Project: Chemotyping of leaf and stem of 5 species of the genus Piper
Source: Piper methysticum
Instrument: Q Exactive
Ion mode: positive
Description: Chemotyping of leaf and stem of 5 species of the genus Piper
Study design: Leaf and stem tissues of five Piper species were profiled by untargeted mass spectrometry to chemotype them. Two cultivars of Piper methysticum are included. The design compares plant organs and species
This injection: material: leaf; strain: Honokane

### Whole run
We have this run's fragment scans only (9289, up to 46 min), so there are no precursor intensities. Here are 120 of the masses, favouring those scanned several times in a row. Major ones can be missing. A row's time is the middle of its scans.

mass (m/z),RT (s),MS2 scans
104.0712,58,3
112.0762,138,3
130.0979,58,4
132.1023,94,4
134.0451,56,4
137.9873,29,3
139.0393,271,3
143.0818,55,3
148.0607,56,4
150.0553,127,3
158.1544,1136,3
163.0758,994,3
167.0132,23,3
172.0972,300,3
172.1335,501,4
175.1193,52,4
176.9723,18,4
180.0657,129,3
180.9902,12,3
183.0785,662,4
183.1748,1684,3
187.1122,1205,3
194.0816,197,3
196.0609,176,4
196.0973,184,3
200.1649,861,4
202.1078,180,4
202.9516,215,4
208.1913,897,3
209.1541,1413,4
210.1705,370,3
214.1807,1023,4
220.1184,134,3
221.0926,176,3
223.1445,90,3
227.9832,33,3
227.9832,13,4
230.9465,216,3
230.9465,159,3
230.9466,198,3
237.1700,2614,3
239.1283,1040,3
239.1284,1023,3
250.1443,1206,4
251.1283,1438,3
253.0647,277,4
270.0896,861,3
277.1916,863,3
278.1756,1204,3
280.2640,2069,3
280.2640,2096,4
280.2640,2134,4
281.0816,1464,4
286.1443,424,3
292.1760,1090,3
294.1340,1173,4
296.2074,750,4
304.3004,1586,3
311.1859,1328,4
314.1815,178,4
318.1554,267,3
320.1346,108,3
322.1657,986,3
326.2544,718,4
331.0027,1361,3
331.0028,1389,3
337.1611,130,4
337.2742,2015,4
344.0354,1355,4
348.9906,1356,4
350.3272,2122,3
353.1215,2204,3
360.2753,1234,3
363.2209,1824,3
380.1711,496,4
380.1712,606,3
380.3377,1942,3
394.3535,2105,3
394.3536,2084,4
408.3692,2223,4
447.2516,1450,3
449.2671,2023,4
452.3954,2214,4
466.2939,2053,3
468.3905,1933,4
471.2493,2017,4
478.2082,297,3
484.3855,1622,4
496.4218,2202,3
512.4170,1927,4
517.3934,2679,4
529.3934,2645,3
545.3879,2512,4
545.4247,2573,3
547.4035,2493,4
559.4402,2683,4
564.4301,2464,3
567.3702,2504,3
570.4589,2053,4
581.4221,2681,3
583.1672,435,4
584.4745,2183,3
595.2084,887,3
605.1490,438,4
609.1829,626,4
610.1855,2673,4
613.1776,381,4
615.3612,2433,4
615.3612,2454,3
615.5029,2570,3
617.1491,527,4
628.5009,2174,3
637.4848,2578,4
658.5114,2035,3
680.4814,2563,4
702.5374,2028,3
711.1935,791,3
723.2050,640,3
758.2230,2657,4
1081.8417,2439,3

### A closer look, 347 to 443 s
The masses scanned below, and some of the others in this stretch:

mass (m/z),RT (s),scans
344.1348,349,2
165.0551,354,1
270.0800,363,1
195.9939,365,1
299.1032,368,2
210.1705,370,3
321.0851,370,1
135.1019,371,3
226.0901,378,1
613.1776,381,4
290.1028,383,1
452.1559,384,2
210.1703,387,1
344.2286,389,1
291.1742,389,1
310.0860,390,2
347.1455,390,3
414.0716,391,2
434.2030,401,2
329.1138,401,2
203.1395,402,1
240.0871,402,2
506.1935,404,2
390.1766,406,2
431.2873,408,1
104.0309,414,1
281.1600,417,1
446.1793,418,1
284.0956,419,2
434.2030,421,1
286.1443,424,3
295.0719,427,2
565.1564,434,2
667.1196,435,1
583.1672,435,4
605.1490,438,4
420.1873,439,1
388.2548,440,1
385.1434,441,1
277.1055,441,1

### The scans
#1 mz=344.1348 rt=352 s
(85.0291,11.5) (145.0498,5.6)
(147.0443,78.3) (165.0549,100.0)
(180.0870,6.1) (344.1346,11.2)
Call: Ion C15H22NO8+, likely [M+NH4]+ of C15H18O8; structure open. Estimated probability 1.00. Class: Organooxygen compounds.

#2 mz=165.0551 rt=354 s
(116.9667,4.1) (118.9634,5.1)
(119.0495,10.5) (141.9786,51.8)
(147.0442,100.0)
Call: Composition C9H9O3+; not identified further. Estimated probability 1.00.

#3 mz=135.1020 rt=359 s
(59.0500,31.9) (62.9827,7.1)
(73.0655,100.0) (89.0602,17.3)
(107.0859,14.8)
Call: Ion C6H15O3+, likely [M+H]+ of C6H14O3; structure open. Estimated probability 0.97. Class: Organooxygen compounds.
Possible structures for C6H14O3 [M+H]+ (probability):
- 2-(2-Ethoxyethoxy)ethanol, CCOCCOCCO: 0.58
- not listed: 0.42

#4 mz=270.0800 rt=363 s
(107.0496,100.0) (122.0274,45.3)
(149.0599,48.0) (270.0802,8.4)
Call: Ion C12H16NO4S+, likely [M+H]+ of C12H15NO4S; structure open. Estimated probability 1.00. Class: Carboxylic acids and derivatives.
Possible structures for C12H15NO4S [M+H]+ (probability):
- NC(CSC(CC(=O)O)c1ccccc1)C(=O)O (in silico): 0.21
- not listed: 0.79

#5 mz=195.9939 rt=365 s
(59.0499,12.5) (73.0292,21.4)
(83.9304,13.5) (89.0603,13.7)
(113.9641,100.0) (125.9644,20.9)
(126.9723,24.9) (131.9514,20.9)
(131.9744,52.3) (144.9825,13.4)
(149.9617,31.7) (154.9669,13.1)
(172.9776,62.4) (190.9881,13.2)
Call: Reads as inorganic or metal-containing ion. Estimated probability 0.80.

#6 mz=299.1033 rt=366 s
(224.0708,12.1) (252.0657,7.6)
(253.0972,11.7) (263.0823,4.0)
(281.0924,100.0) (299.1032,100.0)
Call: Ion C16H15N2O4+, likely [M+H]+ of C16H14N2O4; structure open. Estimated probability 0.99. Class: Anthracenes.

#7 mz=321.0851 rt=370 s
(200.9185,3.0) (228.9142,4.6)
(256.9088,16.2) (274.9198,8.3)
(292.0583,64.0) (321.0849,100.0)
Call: Appears at about the same time as scan 6, and the two masses fit one molecule, C16H14N2O4, as [M+H]+ there and [M+Na]+ here. So this ion is probably C16H14N2NaO4+.

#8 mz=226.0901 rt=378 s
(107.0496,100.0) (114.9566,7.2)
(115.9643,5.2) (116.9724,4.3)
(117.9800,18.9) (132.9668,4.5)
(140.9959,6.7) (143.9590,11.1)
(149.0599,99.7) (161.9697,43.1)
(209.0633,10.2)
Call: Neutral losses: NH3 to 209.0633. Low-mass fragments fit 107.0496 C7H7O+.

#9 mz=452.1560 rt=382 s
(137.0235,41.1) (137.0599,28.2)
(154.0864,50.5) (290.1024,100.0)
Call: Composition C21H26NO10+; not identified further. Estimated probability 1.00. Class: Organooxygen compounds.

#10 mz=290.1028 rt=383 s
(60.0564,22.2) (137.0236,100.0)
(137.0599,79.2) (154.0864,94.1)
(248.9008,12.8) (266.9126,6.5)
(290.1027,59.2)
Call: Composition C15H16NO5+; not identified further. Estimated probability 1.00.

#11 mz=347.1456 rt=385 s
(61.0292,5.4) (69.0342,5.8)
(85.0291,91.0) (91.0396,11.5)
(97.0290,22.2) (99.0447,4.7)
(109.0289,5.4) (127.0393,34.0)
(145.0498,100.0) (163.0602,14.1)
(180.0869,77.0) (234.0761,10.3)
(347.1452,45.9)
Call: Ion C14H23N2O8+, likely [M+NH4]+ of C14H19NO8; structure open. Estimated probability 0.95. Class: Organooxygen compounds.
Possible structures for C14H19NO8 [M+NH4]+ (probability):
- O=[N+]([O-])CCc1ccc(OC2OC(CO)C(O)C(O)C2O)cc1: 0.13
- O=[N+]([O-])c1ccc(CCOC2OC(CO)C(O)C(O)C2O)cc1: 0.04
- not listed: 0.83

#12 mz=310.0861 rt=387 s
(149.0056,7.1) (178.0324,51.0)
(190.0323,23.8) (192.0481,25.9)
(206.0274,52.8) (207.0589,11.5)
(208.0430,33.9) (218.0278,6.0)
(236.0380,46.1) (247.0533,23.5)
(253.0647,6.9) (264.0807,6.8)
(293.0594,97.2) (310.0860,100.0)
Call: Ion C13H16N3O4S+, likely [M+H]+ of C13H15N3O4S; structure open. Estimated probability 0.91. Class: Carboxylic acids and derivatives.
Possible structures for C13H15N3O4S [M+H]+ (probability):
- NC(Cc1cc(O)c2c(c1)SCC=N2)C(=O)NCC(=O)O (in silico): 0.12
- CNC(=O)C1=Nc2c(O)cc(CC(N)C(=O)O)cc2SC1 (in silico): 0.05
- not listed: 0.83

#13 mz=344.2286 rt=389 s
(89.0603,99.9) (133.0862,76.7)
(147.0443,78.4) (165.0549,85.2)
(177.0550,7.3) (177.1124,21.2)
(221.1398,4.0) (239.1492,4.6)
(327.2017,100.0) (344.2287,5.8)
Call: Neutral losses: NH3 to 327.2017. [M+NH4]+ of C14H30O8, probably heptaethylene glycol, OCCOCCOCCOCCOCCOCCOCCO. Estimated probability 0.84. Class: Organooxygen compounds.
Possible structures for C14H30O8 [M+NH4]+ (probability):
- heptaethylene glycol, OCCOCCOCCOCCOCCOCCOCCO: 0.84
- not listed: 0.16

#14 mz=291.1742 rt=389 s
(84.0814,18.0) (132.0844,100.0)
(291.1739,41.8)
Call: Ion C13H27N2O3S+, likely [M+H]+ of C13H26N2O3S; structure open. Estimated probability 1.00. Class: Carboxylic acids and derivatives.

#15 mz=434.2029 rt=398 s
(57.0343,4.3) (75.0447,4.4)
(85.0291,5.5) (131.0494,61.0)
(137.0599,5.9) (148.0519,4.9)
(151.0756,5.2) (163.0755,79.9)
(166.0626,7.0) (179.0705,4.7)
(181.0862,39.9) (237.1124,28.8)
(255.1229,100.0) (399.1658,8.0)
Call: Tentatively COc1cc(C=CCO)ccc1OC(CO)COC1OC(CO)C(O)C(O)C1O or a related isomer (C19H28O10, [M+NH4]+). Estimated probability 0.52.
Possible structures for C19H28O10 [M+NH4]+ (probability):
- COc1cc(C=CCO)ccc1OC(CO)COC1OC(CO)C(O)C(O)C1O: 0.28
- COc1cc(C=CCOC(CO)COC2OC(CO)C(O)C(O)C2O)ccc1O: 0.13
- not listed: 0.59

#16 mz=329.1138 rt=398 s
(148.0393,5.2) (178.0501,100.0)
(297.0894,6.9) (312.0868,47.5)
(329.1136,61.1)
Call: Composition C17H17N2O5+; not identified further. Estimated probability 0.91.

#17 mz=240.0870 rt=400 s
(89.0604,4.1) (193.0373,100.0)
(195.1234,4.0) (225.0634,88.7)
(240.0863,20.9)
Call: Tentative formulas, best first: C11H14NO5+, score 0.85. Top candidate: [M+H]+ of C11H13NO5.

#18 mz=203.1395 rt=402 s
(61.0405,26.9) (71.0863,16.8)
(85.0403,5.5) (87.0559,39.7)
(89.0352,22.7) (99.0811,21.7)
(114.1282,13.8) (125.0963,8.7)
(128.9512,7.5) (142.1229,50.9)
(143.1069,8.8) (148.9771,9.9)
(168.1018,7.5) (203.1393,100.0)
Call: Composition C9H19N2O3+; not identified further. Estimated probability 1.00.

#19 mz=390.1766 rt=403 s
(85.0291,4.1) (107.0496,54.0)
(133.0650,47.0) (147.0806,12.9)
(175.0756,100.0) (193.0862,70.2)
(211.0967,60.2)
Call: Ion C17H28NO9+, likely [M+NH4]+ of C17H24O9; structure open. Estimated probability 0.99.

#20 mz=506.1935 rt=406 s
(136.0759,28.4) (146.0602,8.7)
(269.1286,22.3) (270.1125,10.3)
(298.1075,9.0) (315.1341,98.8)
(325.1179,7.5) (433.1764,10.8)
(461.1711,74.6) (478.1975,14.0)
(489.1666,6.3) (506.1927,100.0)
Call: Ion C27H28N3O7+, likely [M+H]+ of C27H27N3O7; structure open. Estimated probability 0.97.
Possible structures for C27H27N3O7 [M+H]+ (probability):
- NC1Cc2ccc(O)c(c2)Oc2ccc(cc2)CC(C(=O)O)NC(=O)C(Cc2ccc(O)cc2)NC1=O (in silico): 0.12
- NC1Cc2ccc(cc2)Oc2cc(ccc2O)CC(C(=O)O)NC(=O)C(Cc2ccc(O)cc2)NC1=O (in silico): 0.04
- not listed: 0.84

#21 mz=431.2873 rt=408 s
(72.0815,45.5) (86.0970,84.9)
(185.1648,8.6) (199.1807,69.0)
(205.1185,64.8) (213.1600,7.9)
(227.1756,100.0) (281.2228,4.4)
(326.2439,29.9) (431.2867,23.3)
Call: Ion C20H39N4O6+, likely [M+H]+ of C20H38N4O6; structure open. Estimated probability 1.00. Class: Polypeptides.

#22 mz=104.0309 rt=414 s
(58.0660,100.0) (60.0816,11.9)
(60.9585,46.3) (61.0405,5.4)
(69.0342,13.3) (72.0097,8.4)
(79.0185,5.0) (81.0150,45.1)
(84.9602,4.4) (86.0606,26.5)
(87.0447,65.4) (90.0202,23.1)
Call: No confident match or formula.

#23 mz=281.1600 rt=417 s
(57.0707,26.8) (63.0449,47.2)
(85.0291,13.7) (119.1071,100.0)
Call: Ion C12H25O7+, likely [M+H]+ of C12H24O7; structure open. Estimated probability 0.99.
Possible structures for C12H24O7 [M+H]+ (probability):
- 2-(2-butoxyethoxy)-6-(hydroxymethyl)oxane-3,4,5-triol, CCCCOCCOC1OC(CO)C(O)C(O)C1O (in silico): 0.22
- not listed: 0.78

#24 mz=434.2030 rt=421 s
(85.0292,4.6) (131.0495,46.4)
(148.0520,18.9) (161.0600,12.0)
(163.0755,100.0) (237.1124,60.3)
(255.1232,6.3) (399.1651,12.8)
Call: Neutral losses: H2O + NH3 to 399.1651. Tentatively COc1cc(C=CCO)ccc1OC(CO)COC1OC(CO)C(O)C(O)C1O or a related isomer (C19H28O10, [M+NH4]+). Estimated probability 0.52.
Possible structures for C19H28O10 [M+NH4]+ (probability):
- COc1cc(C=CCO)ccc1OC(CO)COC1OC(CO)C(O)C(O)C1O: 0.28
- COc1cc(C=CCOC(CO)COC2OC(CO)C(O)C(O)C2O)ccc1O: 0.13
- not listed: 0.59

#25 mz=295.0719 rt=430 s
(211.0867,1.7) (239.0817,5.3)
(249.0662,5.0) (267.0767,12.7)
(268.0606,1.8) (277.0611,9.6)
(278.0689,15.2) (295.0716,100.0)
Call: Ion C16H11N2O4+, likely [M+H]+ of C16H10N2O4; structure open. Estimated probability 0.72.
Possible structures for C16H10N2O4 [M+H]+ (probability):
- 2-(5,6-dihydroxy-1H-indol-2-yl)-1H-indole-5,6-dione, O=C1C=c2cc(-c3cc4cc(O)c(O)cc4[nH]3)[nH]c2=CC1=O: 0.17
- 2-(5,6-dihydroxy-1H-indol-4-yl)-1H-indole-5,6-dione, O=C1C=c2cc(-c3c(O)c(O)cc4[nH]ccc34)[nH]c2=CC1=O: 0.05
- 2-(2,5-dihydroxy-1H-indol-3-yl)-5-hydroxyindol-3-one, O=C1C(c2c(O)[nH]c3ccc(O)cc23)=Nc2ccc(O)cc21: 0.05
- O=C1C(=C2Nc3ccc(O)cc3C2=O)Nc2ccc(O)cc21 (in silico): 0.04
- not listed: 0.69

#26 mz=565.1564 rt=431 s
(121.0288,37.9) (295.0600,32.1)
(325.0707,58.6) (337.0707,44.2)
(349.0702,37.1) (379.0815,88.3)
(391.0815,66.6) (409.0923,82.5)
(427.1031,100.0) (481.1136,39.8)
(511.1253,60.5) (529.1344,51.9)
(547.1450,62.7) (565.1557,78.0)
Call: Putatively Isoschaftoside (C26H28O14, [M+H]+): O=c1cc(-c2ccc(O)cc2)oc2c(C3OC(CO)C(O)C(O)C3O)c(O)c(C3OCC(O)C(O)C3O)c(O)c12 Alternative with the same formula: Schaftoside (O=c1cc(-c2ccc(O)cc2)oc2c(C3OCC(O)C(O)C3O)c(O)c(C3OC(CO)C(O)C(O)C3O)c(O)c12).

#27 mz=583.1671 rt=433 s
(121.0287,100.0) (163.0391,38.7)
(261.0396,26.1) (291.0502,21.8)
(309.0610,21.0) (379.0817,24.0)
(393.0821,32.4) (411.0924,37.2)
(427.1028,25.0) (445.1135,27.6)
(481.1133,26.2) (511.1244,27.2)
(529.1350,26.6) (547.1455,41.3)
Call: Ion C26H31O15+, likely [M+H]+ of C26H30O15; structure open. Estimated probability 0.98.
Possible structures for C26H30O15 [M+H]+ (probability):
- O=C(CC(=O)c1c(O)c(C2OCC(O)C(O)C2O)c(O)c(C2OC(CO)C(O)C(O)C2O)c1O)c1ccc(O)cc1: 0.12
- not listed: 0.88

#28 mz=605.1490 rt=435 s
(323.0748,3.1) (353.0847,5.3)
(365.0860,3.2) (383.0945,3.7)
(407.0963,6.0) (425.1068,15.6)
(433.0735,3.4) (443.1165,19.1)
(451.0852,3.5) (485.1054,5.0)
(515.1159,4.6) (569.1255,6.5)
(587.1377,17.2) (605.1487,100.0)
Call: Elutes with scan 27, and the two masses fit one molecule, C26H30O15, as [M+H]+ there and [M+Na]+ here. Neutral losses: H2O to 587.1377. Tentatively O=C(CC(=O)c1c(O)c(C2OCC(O)C(O)C2O)c(O)c(C2OC(CO)C(O)C(O)C2O)c1O)c1ccc(O)cc1 or a related isomer (C26H30O15, [M+Na]+). Estimated probability 0.51.
Possible structures for C26H30O15 [M+Na]+ (probability):
- O=C(CC(=O)c1c(O)c(C2OCC(O)C(O)C2O)c(O)c(C2OC(CO)C(O)C(O)C2O)c1O)c1ccc(O)cc1: 0.37
- not listed: 0.63

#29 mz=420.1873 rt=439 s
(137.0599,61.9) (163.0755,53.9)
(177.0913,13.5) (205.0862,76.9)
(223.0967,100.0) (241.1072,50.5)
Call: Ion C18H30NO10+, likely [M+NH4]+ of C18H26O10; structure open. Estimated probability 1.00.

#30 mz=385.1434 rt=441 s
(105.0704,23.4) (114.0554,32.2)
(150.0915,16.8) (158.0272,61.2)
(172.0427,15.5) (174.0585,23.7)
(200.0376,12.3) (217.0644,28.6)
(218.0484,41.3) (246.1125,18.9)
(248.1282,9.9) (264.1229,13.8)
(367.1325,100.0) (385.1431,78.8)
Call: Ion C17H25N2O6S+, likely [M+H]+ of C17H24N2O6S; structure open. Estimated probability 0.99.

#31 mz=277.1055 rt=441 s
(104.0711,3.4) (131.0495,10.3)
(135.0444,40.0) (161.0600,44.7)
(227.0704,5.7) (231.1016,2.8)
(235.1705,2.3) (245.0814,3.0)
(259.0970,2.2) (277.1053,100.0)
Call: Low-mass fragments fit 104.0711 C4H10NO2+. Tentative formulas, best first: C13H18NaO5+, score 0.09.

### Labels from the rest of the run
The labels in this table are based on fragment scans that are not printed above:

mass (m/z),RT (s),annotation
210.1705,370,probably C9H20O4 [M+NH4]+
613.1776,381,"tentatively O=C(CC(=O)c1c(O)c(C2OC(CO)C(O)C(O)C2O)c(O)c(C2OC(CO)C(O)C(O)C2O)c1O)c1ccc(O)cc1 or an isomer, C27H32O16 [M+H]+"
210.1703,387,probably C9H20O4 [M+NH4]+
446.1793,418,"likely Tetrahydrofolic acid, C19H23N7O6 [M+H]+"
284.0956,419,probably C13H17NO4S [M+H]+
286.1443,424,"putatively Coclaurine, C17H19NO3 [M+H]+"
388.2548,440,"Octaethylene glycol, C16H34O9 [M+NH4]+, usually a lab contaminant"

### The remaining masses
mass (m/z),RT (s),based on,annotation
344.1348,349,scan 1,probably C15H18O8 [M+NH4]+
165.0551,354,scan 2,C9H9O3+
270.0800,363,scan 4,probably C12H15NO4S [M+H]+
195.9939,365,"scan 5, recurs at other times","probably an inorganic or metal-containing ion (perhaps background, or a peak's tail)"
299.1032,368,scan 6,probably C16H14N2O4 [M+H]+
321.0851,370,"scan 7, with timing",probably [M+Na]+ of the molecule that gives 299.1032 (C16H14N2O4)
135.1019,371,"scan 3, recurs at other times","probably C6H14O3 [M+H]+ (perhaps background, or a peak's tail)"
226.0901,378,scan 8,unknown
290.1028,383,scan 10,C15H16NO5+
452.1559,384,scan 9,C21H26NO10+
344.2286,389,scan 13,"likely heptaethylene glycol, C14H30O8 [M+NH4]+, usually a lab contaminant"
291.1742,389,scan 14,probably C13H26N2O3S [M+H]+
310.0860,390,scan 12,probably C13H15N3O4S [M+H]+
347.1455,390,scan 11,probably C14H19NO8 [M+NH4]+
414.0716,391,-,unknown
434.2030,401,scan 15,"tentatively COc1cc(C=CCO)ccc1OC(CO)COC1OC(CO)C(O)C(O)C1O or an isomer, C19H28O10 [M+NH4]+"
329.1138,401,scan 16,C17H17N2O5+
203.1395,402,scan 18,C9H19N2O3+
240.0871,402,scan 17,unknown
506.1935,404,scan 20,probably C27H27N3O7 [M+H]+
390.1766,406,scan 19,probably C17H24O9 [M+NH4]+
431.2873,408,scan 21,probably C20H38N4O6 [M+H]+
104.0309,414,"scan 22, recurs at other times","unknown (perhaps background, or a peak's tail)"
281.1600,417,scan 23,probably C12H24O7 [M+H]+
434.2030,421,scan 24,"tentatively COc1cc(C=CCO)ccc1OC(CO)COC1OC(CO)C(O)C(O)C1O or an isomer, C19H28O10 [M+NH4]+"
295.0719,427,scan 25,probably C16H10N2O4 [M+H]+
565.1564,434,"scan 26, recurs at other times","putatively Isoschaftoside or an isomer, C26H28O14 [M+H]+ (perhaps background, or a peak's tail)"
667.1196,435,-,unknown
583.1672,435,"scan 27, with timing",probably [M+H]+ of the molecule that gives 605.1490 (C26H30O15)
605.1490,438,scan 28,"tentatively O=C(CC(=O)c1c(O)c(C2OCC(O)C(O)C2O)c(O)c(C2OC(CO)C(O)C(O)C2O)c1O)c1ccc(O)cc1 or an isomer, C26H30O15 [M+Na]+"
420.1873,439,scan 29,probably C18H26O10 [M+NH4]+
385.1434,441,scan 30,probably C17H24N2O6S [M+H]+
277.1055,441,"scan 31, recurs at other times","unknown (perhaps background, or a peak's tail)"

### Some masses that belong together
- At 368 s, 2 masses probably come from one molecule, C16H14N2O4: 299.1032 [M+H]+ and 321.0851 [M+Na]+.
- At 438 s, 2 masses probably come from one molecule, tentatively O=C(CC(=O)c1c(O)c(C2OCC(O)C(O)C2O)c(O)c(C2OC(CO)C(O)C(O)C2O)c1O)c1ccc(O)cc1 or an isomer (C26H30O15): 605.1490 [M+Na]+ and 583.1672 [M+H]+.